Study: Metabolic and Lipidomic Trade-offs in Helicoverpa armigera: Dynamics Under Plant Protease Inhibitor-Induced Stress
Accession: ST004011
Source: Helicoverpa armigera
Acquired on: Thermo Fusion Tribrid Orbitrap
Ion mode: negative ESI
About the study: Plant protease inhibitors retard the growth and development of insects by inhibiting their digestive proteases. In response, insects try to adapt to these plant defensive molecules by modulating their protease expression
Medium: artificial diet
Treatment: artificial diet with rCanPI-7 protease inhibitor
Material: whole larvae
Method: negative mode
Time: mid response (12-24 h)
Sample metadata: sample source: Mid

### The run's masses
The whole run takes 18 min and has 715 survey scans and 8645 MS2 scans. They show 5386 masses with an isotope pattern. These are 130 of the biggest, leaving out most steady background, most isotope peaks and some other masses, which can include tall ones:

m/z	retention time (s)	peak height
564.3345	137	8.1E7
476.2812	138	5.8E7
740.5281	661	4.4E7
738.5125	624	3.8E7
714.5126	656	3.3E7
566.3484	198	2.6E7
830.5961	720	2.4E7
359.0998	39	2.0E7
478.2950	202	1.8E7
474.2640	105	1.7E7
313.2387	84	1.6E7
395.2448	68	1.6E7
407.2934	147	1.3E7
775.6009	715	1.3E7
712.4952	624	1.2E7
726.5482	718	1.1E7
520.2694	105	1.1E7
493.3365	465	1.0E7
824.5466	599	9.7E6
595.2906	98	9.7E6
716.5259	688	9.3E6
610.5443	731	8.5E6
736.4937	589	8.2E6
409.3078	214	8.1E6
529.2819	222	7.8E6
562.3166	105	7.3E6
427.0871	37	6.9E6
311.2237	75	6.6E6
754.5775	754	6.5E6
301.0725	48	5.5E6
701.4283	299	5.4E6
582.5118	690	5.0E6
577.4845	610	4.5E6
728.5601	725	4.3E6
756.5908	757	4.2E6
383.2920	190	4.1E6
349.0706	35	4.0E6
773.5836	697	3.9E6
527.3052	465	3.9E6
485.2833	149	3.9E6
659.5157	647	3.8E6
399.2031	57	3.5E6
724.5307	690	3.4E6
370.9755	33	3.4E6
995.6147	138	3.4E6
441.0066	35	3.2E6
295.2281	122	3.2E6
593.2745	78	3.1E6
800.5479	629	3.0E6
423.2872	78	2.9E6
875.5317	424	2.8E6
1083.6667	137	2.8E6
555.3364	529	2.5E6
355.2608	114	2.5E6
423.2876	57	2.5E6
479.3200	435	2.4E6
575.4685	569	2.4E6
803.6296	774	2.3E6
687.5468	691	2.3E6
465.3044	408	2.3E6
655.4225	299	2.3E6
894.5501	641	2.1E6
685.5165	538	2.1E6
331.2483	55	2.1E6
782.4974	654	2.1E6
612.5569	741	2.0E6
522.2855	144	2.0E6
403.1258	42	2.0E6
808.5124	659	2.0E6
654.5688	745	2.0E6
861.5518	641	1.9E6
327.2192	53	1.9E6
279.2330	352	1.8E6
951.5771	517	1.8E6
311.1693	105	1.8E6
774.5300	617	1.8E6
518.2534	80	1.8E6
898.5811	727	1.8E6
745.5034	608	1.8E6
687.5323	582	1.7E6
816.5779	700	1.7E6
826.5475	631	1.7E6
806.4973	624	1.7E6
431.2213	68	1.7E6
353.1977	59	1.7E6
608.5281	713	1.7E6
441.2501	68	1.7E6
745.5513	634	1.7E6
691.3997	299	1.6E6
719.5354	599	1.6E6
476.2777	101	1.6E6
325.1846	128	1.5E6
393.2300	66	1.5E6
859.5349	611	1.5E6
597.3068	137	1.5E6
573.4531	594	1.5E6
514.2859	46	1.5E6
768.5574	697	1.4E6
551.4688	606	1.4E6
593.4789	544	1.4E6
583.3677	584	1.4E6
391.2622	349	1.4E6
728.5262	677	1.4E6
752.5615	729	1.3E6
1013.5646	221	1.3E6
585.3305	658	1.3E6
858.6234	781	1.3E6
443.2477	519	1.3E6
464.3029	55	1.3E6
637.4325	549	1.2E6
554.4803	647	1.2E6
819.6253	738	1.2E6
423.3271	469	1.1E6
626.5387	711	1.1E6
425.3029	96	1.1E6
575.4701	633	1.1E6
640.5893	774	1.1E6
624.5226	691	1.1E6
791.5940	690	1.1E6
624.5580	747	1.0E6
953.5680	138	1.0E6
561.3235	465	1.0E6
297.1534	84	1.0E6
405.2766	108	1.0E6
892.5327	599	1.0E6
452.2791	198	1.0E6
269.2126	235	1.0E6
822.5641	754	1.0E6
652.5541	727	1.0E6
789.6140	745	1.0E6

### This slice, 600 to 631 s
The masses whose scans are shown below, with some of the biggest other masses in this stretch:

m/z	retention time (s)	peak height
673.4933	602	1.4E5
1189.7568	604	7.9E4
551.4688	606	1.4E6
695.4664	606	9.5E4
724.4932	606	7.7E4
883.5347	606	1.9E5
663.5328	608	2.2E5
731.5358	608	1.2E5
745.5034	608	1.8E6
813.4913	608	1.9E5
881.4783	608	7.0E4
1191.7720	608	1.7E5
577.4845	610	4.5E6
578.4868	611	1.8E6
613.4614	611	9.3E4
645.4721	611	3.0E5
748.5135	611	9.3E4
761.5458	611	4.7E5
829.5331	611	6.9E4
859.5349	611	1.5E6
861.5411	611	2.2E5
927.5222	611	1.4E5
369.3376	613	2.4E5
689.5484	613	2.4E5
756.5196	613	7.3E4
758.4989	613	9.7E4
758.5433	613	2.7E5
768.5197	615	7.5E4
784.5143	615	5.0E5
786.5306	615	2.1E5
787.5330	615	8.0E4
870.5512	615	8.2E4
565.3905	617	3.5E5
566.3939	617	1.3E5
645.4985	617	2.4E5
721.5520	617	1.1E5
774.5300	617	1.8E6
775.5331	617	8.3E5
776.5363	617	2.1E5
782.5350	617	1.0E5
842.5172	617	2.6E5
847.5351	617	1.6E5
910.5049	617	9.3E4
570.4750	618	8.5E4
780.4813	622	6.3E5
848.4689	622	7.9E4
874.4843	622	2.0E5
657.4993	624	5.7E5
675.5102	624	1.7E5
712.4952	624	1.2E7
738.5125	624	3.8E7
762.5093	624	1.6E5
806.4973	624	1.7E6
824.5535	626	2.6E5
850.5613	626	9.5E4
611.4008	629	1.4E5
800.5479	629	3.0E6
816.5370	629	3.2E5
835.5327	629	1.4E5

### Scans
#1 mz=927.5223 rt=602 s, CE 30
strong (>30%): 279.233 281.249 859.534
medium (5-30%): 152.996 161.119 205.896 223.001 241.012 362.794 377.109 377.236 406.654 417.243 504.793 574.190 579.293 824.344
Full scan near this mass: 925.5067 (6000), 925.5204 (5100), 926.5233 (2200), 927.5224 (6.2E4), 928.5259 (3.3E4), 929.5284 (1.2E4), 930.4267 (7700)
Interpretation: Lipid PI 36:3 (C45H81O13P, [M-H+HCOONa]-); chains and positions are not fixed. Another ion of the same compound would help confirm this.
Peak assignments:
161.119 = C8H17O3-
279.233 = C18H31O2-
281.249 = C18H33O2-

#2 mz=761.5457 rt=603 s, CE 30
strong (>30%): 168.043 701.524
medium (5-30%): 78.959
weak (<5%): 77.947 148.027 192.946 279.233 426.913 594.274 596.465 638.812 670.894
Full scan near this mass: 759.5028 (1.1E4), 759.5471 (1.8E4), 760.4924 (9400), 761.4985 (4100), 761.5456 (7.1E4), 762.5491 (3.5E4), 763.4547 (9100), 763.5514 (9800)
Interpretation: Ion C40H78N2O9P-, likely [M+HCOO]- of C39H77N2O7P; structure open. Class: Sphingolipids.
Peak assignments:
78.959 = O3P-
168.043 = C4H11NO4P-
701.524 = C38H74N2O7P- (C2H4O2 lost)

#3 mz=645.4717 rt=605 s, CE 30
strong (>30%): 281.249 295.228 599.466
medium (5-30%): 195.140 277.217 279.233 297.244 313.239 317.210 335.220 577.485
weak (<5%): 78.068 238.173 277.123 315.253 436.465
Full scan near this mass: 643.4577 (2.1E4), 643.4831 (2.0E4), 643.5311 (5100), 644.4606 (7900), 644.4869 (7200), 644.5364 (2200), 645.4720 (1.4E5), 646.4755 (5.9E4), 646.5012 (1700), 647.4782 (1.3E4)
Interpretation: The ion is C37H66NaO7-. Class: Fatty Acyls. Another ion of the same compound would help confirm this.
Peak assignments:
195.140 = C12H19O2-
277.217 = C18H29O2-
279.233 = C18H31O2-
281.249 = C18H33O2-
295.228 = C18H31O3-
297.244 = C18H33O3-
313.239 = C18H33O4-
315.253 = C18H35O4-
317.210 = C18H30NaO3-
335.220 = C18H32NaO4-
577.485 = C36H65O5- (CHNaO2 lost)
599.466 = C36H64NaO5- (CH2O2 lost)

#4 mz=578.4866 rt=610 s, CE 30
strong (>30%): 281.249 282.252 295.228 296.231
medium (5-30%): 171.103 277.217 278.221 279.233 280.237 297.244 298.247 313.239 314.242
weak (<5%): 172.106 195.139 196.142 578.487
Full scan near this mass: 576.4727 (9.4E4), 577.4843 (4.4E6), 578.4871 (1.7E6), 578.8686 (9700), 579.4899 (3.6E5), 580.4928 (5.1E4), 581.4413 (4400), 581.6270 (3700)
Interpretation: The ion is C36H65O5-. What was isolated is the M+1 isotope of that ion.

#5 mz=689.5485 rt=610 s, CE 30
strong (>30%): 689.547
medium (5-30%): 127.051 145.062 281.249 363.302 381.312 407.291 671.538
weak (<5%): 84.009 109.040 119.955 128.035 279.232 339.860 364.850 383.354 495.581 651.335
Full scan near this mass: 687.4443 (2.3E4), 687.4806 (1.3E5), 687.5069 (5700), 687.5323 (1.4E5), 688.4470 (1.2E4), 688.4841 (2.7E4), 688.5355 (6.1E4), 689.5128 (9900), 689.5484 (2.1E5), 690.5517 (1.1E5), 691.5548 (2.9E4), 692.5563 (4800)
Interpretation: Ion C41H73N2O6-, likely [M-H]- of C41H74N2O6; structure open. Class: Carboxylic acids and derivatives.
Peak assignments:
84.009 = C3H2NO2-
109.040 = C5H5N2O-
127.051 = C5H7N2O2-
128.035 = C5H6NO3-
145.062 = C5H9N2O3-
279.232 = C18H31O2-
281.249 = C18H33O2-
363.302 = C22H39N2O2-
381.312 = C22H41N2O3-
383.354 = C24H47O3-
407.291 = C23H39N2O4-
671.538 = C41H71N2O5- (H2O lost)
689.547 = C41H73N2O6- precursor
Candidates for C41H74N2O6 [M-H]-, with the chance of each:
CCCCCCCCC=CCCCCCCCC(=O)OCCCCCCCCC=CCCCCCCCC(=O)NC(CCC(N)=O)C(=O)O (in silico): 0.07
CCCCCCCCC=CCCCCCCCC(=O)OC(CC=CCCCCCCCC(=O)NC(CCC(N)=O)C(=O)O)CCCCCC (in silico): 0.07
CCCCCCCCC=CCCCCCCCC(=O)OC(C)CCCCCCC=CCCCCCCCC(=O)NC(CCC(N)=O)C(=O)O (in silico): 0.05
something else: 0.81

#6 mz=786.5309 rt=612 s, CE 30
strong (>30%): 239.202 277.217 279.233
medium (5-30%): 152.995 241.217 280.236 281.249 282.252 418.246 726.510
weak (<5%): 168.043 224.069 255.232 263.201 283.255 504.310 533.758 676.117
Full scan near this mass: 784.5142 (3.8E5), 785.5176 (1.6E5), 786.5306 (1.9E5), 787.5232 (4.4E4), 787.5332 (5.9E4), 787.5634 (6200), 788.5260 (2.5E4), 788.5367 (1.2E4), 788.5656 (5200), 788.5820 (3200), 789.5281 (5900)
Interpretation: [M+HCOO]- of PC 15:1_18:2, C41H76NO8P (rule-based lipid annotation).
Peak assignments:
152.995 = C3H6O5P-
239.202 = C15H27O2-
241.217 = C15H29O2-
277.217 = C18H29O2-
279.233 = C18H31O2-
281.249 = C18H33O2-
726.510 = C40H73NO8P- (C2H4O2 lost)

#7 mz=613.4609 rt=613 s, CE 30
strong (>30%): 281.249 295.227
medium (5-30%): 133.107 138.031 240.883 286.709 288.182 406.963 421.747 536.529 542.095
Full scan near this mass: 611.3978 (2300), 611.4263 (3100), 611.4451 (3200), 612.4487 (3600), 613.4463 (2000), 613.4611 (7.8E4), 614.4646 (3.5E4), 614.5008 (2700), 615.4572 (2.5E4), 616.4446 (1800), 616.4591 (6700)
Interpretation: Ion C36H66ClO5-, likely [M+Cl]- of C36H66O5; structure open. Another ion of the same compound would help confirm this.
Peak assignments:
281.249 = C18H33O2-
295.227 = C18H31O3-

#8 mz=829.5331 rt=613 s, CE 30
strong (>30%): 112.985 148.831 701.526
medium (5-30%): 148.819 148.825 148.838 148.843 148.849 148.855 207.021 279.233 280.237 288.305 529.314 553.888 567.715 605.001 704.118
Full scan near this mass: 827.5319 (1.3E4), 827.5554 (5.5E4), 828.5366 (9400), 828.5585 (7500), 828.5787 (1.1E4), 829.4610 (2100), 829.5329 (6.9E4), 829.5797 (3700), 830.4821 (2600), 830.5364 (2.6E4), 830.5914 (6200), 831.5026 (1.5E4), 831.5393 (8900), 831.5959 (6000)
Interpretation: Comes out with scan 2, and the two masses fit one molecule, C39H77N2O7P, as [M+HCOO]- there and [M+HCOO+HCOONa]- here. That would make the ion C41H79N2NaO11P-.

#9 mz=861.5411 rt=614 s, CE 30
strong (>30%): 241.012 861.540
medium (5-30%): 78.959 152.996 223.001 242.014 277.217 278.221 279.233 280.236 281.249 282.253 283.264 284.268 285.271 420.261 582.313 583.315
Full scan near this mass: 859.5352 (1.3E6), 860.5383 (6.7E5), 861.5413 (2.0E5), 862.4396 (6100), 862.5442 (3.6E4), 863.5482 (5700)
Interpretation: Tentatively the lipid PI 36:3 (C45H81O13P, [M-H]-). What was isolated is the M+2 isotope of that ion.

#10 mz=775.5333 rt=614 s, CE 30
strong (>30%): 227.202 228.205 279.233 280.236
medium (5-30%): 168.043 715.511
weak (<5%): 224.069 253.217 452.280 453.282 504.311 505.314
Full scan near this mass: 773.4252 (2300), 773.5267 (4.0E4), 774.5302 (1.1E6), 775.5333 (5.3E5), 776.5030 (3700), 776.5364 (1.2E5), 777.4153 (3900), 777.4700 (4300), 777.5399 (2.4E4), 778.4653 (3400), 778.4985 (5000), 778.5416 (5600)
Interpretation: Lipid PC 32:2 (C40H76NO8P, [M+HCOO]-); chains and positions are not fixed. What was isolated is the M+1 isotope of that ion.

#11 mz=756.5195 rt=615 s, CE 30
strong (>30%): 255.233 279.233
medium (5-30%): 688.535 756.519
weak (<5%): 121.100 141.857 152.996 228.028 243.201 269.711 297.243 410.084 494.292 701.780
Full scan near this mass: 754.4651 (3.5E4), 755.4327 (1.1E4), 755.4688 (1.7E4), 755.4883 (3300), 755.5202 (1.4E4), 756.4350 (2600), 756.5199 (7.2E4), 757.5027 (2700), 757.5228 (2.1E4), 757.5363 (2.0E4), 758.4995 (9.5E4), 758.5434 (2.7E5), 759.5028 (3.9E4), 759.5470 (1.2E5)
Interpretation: Ion C41H75NO9P-, likely [M-H]- of C41H76NO9P; structure open. Class: Glycerophospholipids.
Peak assignments:
255.233 = C16H31O2-
279.233 = C18H31O2-
297.243 = C18H33O3-
756.519 = C41H75NO9P- precursor
Candidates for C41H76NO9P [M-H]-, with the chance of each:
CCCCCC=CCC=CCCCCCCCC(=O)OC(COC(=O)CCCCCCCCCCCCCCC)COP(=O)(O)OCCNC(C)=O (in silico): 0.05
CCCCCCC=CC=CCCCCCCCC(=O)OCC(COP(=O)(O)OCCNC(=O)CCCCCCCCCCCCCCC)OC(C)=O: 0.04
CCCCCC=CCC=CCCCCCCCC(=O)OCC(COP(=O)(O)OCCNC(C)=O)OC(=O)CCCCCCCCCCCCCCC (in silico): 0.03
CCCCCC=CCC=CCCCCCCCC(=O)OC(COC(C)=O)COP(=O)(O)OCCNC(=O)CCCCCCCCCCCCCCC: 0.03
something else: 0.85

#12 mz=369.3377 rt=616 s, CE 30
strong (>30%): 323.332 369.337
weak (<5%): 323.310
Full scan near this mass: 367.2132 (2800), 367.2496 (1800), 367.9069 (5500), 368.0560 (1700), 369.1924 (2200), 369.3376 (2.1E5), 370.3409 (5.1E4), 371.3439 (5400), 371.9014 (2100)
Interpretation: The ion is C23H45O3-.
Peak assignments:
323.332 = C22H43O- (CH2O2 lost)
369.337 = C23H45O3- precursor

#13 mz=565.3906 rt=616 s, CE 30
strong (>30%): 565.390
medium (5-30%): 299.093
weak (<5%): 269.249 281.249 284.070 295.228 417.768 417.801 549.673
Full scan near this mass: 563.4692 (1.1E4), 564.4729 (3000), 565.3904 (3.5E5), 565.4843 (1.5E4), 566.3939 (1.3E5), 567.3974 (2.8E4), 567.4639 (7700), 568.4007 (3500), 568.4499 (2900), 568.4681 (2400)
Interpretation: Ion C36H53O5-, likely [M-H]- of C36H54O5; structure open.
Peak assignments:
269.249 = C17H33O2-
284.070 = C16H12O5-•
295.228 = C18H31O3-
299.093 = C17H15O5-
565.390 = C36H53O5- precursor

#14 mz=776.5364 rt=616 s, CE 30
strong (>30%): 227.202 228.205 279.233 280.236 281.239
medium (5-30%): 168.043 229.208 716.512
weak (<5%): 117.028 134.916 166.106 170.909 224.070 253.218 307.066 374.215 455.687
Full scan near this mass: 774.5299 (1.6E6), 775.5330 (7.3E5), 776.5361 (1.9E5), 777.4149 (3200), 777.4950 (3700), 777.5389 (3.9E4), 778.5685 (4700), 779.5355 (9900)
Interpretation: The ion is C41H77NO10P-. What was isolated is the M+2 isotope of that ion.

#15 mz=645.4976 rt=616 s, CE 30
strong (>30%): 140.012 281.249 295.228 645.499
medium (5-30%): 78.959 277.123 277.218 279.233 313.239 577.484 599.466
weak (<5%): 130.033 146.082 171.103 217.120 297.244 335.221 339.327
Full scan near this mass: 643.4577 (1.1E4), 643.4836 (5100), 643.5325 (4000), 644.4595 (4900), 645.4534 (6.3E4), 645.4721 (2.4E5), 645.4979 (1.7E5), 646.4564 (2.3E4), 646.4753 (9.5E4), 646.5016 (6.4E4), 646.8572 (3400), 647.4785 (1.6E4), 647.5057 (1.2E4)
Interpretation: Ion C35H70N2O6P-, likely [M-H]- of C35H71N2O6P; structure open. The spectrum may be mixed.
Peak assignments:
78.959 = O3P-
140.012 = C2H7NO4P-
146.082 = C6H12NO3-
171.103 = C9H15O3-
277.218 = C18H29O2-
279.233 = C18H31O2-
281.249 = C18H33O2-
295.228 = C18H31O3-
297.244 = C18H33O3-
339.327 = C22H43O2-
645.499 = C35H70N2O6P- precursor

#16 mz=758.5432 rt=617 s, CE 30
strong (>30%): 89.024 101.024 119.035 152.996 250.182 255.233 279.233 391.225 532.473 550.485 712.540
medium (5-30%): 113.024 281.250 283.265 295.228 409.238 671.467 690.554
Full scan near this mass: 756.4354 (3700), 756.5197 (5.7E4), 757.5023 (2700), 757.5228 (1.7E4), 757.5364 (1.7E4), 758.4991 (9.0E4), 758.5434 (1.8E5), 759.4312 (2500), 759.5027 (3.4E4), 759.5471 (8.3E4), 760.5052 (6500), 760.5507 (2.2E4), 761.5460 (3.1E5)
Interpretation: The ion is C41H76NO11-.
Peak assignments:
89.024 = C3H5O3-
101.024 = C4H5O3-
113.024 = C5H5O3-
119.035 = C4H7O4-
250.182 = C15H24NO2-
255.233 = C16H31O2-
279.233 = C18H31O2-
281.250 = C18H33O2-
283.265 = C18H35O2-
295.228 = C18H31O3-
409.238 = C26H33O4-
532.473 = C34H62NO3-
550.485 = C34H64NO4-
712.540 = C40H74NO9- (CH2O2 lost)

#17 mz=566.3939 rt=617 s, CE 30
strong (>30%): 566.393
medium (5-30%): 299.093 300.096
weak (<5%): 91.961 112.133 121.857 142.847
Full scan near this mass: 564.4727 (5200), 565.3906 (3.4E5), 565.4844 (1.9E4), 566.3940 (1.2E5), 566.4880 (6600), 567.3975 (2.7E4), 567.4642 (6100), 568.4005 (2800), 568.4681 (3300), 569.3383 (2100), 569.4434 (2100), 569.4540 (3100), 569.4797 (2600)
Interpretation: Ion formula probably C36H53O5-. What was isolated is the M+1 isotope of that ion.

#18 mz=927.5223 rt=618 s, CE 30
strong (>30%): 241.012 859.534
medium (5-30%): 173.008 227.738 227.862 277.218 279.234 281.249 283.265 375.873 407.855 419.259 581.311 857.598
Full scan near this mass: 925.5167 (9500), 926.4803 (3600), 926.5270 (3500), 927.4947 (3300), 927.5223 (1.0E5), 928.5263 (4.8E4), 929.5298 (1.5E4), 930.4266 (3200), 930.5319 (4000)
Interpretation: Lipid PI 36:3 (C45H81O13P, [M-H+HCOONa]-); chains and positions are not fixed. Another ion of the same compound would help confirm this.
Peak assignments:
173.008 = C6H5O6-
277.218 = C18H29O2-
279.234 = C18H31O2-
281.249 = C18H33O2-
283.265 = C18H35O2-
419.259 = C28H35O3-
581.311 = C27H50O11P-

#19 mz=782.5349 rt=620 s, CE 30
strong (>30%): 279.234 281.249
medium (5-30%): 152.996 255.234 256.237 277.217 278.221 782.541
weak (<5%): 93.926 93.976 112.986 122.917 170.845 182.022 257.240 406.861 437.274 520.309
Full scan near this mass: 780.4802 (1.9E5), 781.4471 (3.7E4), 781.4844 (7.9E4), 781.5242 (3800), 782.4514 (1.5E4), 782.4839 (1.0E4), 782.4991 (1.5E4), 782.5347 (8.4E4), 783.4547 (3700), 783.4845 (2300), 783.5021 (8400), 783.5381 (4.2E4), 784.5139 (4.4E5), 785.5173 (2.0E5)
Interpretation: Ion formula probably C43H77NO9P-. Class: Glycerophospholipids.
Peak assignments:
152.996 = C3H6O5P-
255.234 = C16H31O2-
277.217 = C18H29O2-
279.234 = C18H31O2-
281.249 = C18H33O2-
782.541 = C43H77NO9P- precursor
Candidates for C43H78NO9P [M-H]-, with the chance of each:
CCCCCC=CCC=CCCCCCCCC(=O)OC(COC(C)=O)COP(=O)(O)OCCNC(=O)CCCCCCCC=CCCCCCCCC: 0.13
CCCCCC=CCC=CCCCCCCCC(=O)OCC(COP(=O)(O)OCCNC(=O)CCCCCCCCCC=CCCCCCC)OC(C)=O: 0.11
CCCCCC=CCC=CCCCCCCCC(=O)OC(COC(=O)CCCCCCCC=CCCCCCCCC)COP(=O)(O)OCCNC(C)=O (in silico): 0.09
something else: 0.67

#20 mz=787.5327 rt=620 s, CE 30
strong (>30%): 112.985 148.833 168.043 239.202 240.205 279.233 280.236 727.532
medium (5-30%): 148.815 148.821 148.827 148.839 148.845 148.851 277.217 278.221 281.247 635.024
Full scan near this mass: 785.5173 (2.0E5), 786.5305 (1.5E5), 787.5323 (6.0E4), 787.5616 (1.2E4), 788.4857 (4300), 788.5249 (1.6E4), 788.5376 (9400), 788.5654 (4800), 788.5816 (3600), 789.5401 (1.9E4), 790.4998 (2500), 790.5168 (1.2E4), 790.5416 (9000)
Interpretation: The ion is C42H77NO10P-. What was isolated is the M+1 isotope of that ion.

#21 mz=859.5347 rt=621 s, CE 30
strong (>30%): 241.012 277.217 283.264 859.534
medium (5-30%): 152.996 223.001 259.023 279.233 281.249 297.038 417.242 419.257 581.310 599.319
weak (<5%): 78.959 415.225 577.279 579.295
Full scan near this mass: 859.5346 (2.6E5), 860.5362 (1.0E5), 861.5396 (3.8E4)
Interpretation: This mass peaks at the same time as that of scan 1, and together they fit one molecule, C45H81O13P, as [M-H+HCOONa]- there and [M-H]- here. Fragments are those of a phosphatidylinositol. Mass fits PI 18:0_18:3, C45H81O13P, as [M-H]-. Chain lengths come from the fragments; sn-positions and double-bond positions are open.
Peak assignments:
78.959 = O3P-
152.996 = C3H6O5P-
223.001 = C6H8O7P-
241.012 = C6H10O8P-
259.023 = C6H12O9P-
277.217 = C18H29O2-
279.233 = C18H31O2-
281.249 = C18H33O2-
283.264 = C18H35O2-
297.038 = C9H14O9P-
415.225 = C21H36O6P-
419.257 = C21H40O6P-
577.279 = C27H46O11P-
579.295 = C27H48O11P-
581.310 = C27H50O11P-
599.319 = C27H52O12P-
859.534 = C45H80O13P- precursor

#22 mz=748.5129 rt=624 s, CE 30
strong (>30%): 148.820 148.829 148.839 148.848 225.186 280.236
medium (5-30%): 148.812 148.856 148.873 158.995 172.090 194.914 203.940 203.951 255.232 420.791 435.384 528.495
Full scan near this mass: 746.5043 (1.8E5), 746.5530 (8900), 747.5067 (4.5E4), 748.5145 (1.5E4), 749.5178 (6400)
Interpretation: Ion formula probably C39H75NO10P-. Much of the strong signal is not assigned to this ion.

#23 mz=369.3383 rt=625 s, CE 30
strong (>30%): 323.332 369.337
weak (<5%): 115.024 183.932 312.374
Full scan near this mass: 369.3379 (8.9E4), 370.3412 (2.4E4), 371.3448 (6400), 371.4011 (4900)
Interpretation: The ion is C23H45O3-.
Peak assignments:
323.332 = C22H43O- (CH2O2 lost)
369.337 = C23H45O3- precursor

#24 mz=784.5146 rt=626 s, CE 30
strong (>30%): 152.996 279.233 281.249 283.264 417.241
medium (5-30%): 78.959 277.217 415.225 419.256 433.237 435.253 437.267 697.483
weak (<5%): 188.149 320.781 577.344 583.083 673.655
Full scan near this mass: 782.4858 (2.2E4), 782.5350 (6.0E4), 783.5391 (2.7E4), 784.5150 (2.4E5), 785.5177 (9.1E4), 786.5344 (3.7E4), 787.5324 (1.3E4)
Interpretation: The fragments point to phosphatidylserine: PS 18:1_18:2, C42H76NO10P, [M-H]-.
Peak assignments:
78.959 = O3P-
152.996 = C3H6O5P-
277.217 = C18H29O2-
279.233 = C18H31O2-
281.249 = C18H33O2-
283.264 = C18H35O2-
415.225 = C21H36O6P-
417.241 = C21H38O6P-
419.256 = C21H40O6P-
433.237 = C21H38O7P-
435.253 = C21H40O7P-
437.267 = C21H42O7P-
697.483 = C39H70O8P- (C3H5NO2 lost)

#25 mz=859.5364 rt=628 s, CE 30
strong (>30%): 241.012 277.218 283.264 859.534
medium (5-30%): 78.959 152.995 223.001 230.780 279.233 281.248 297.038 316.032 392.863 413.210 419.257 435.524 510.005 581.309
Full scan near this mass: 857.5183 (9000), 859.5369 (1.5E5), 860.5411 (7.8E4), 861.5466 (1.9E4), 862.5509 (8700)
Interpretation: This mass peaks at the same time as that of scan 1, and the two masses fit one molecule, C45H81O13P, as [M-H+HCOONa]- there and [M-H]- here. PI 36:3, C45H81O13P, [M-H]-; phosphatidylinositol by its class-specific fragments.
Peak assignments:
78.959 = O3P-
152.995 = C3H6O5P-
223.001 = C6H8O7P-
241.012 = C6H10O8P-
277.218 = C18H29O2-
279.233 = C18H31O2-
281.248 = C18H33O2-
283.264 = C18H35O2-
297.038 = C9H14O9P-
413.210 = C21H34O6P-
419.257 = C21H40O6P-
581.309 = C27H50O11P-
859.534 = C45H80O13P- precursor

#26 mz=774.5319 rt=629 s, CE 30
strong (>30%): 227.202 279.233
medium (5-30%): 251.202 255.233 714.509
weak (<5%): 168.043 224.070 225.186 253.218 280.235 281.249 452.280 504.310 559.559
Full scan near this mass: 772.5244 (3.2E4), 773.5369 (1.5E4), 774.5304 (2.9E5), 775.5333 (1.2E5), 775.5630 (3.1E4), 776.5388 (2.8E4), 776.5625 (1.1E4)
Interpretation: The fragments point to phosphatidylcholine: PC 14:0_18:2, C40H76NO8P, [M+HCOO]-.
Peak assignments:
168.043 = C4H11NO4P-
227.202 = C14H27O2-
251.202 = C16H27O2-
253.218 = C16H29O2-
255.233 = C16H31O2-
279.233 = C18H31O2-
281.249 = C18H33O2-
714.509 = C39H73NO8P- (C2H4O2 lost)

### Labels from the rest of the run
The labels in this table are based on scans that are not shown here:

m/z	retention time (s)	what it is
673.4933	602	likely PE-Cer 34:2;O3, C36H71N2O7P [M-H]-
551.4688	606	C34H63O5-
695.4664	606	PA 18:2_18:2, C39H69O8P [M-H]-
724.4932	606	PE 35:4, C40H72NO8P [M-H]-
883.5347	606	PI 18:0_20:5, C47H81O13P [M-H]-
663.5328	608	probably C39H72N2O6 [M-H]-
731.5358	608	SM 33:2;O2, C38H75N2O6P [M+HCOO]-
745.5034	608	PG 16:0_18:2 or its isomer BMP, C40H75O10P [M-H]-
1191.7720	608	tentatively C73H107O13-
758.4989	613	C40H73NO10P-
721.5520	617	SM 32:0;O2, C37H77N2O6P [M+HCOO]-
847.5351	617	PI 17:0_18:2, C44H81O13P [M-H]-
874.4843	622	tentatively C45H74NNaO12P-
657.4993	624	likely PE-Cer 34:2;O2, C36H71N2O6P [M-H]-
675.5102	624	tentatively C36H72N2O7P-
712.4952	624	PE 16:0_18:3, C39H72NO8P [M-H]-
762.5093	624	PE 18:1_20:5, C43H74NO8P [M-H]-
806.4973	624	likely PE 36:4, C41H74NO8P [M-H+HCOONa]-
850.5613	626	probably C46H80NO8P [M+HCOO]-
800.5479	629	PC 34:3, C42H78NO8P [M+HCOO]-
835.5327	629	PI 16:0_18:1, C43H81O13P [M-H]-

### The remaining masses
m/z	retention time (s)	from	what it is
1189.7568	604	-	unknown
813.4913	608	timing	probably [M-H+HCOONa]- of the molecule that gives 745.5034 (PG 16:0_18:2 or its isomer BMP)
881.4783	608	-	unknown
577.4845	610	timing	probably [M-H]- of the molecule that gives 613.4614 (C36H66O5)
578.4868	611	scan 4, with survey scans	probably an isotope peak of 577.4845
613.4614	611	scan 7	probably C36H66O5 [M+Cl]-
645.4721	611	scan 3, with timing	probably [M-H+HCOONa]- of the molecule that gives 613.4614 (C36H66O5)
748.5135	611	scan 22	tentatively C39H75NO10P- (the spectrum may be mixed)
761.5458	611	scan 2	probably C39H77N2O7P [M+HCOO]-
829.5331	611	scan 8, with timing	probably [M+HCOO+HCOONa]- of the molecule that gives 761.5458 (C39H77N2O7P)
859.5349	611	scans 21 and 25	PI 18:0_18:3, C45H81O13P [M-H]-
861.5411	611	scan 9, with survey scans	probably an isotope peak of 859.5349
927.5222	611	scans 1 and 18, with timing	probably [M-H+HCOONa]- of the molecule that gives 859.5349 (PI 18:0_18:3)
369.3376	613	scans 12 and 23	C23H45O3-
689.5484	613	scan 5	probably C41H74N2O6 [M-H]-
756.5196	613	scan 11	probably C41H76NO9P [M-H]-
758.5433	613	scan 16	C41H76NO11-
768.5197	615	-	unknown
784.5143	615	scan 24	PS 18:1_18:2, C42H76NO10P [M-H]-
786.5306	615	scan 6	PC 15:1_18:2, C41H76NO8P [M+HCOO]-
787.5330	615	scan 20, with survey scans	probably an isotope peak of 786.5306
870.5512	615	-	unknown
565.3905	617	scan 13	probably C36H54O5 [M-H]-
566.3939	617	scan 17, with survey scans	probably an isotope peak of 565.3905
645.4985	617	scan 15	probably C35H71N2O6P [M-H]- (the spectrum may be mixed)
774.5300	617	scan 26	PC 14:0_18:2, C40H76NO8P [M+HCOO]-
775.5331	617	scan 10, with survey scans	probably an isotope peak of 774.5300
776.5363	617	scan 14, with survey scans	probably an isotope peak of 774.5300
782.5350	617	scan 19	tentatively C43H77NO9P-
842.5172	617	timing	probably [M+HCOO+HCOONa]- of the molecule that gives 774.5300 (PC 14:0_18:2)
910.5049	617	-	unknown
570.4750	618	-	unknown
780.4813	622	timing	probably [M-H+HCOONa]- of the molecule that gives 712.4952 (PE 16:0_18:3)
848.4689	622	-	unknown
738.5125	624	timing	probably [M-H]- of the molecule that gives 806.4973 (likely PE 36:4)
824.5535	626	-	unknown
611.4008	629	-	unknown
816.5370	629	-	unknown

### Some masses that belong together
- At 608 s, 2 masses probably come from one molecule, PG 16:0_18:2 or its isomer BMP (C40H75O10P): 745.5034 [M-H]- and 813.4913 [M-H+HCOONa]-.
- At 611 s, 2 masses probably come from one molecule, PI 18:0_18:3 (C45H81O13P): 859.5349 [M-H]- and 927.5222 [M-H+HCOONa]-.
- At 611 s, 2 masses probably come from one molecule, C39H77N2O7P: 761.5458 [M+HCOO]- and 829.5331 [M+HCOO+HCOONa]-.
- At 611 s, 3 masses probably come from one molecule, C36H66O5: 613.4614 [M+Cl]-, 577.4845 [M-H]- and 645.4721 [M-H+HCOONa]-.
- At 617 s, 2 masses probably come from one molecule, PC 14:0_18:2 (C40H76NO8P): 774.5300 [M+HCOO]- and 842.5172 [M+HCOO+HCOONa]-.
- At 624 s, 2 masses probably come from one molecule, PE 16:0_18:3 (C39H72NO8P): 712.4952 [M-H]- and 780.4813 [M-H+HCOONa]-.
- At 624 s, 2 masses probably come from one molecule, likely PE 36:4 (C41H74NO8P): 806.4973 [M-H+HCOONa]- and 738.5125 [M-H]-.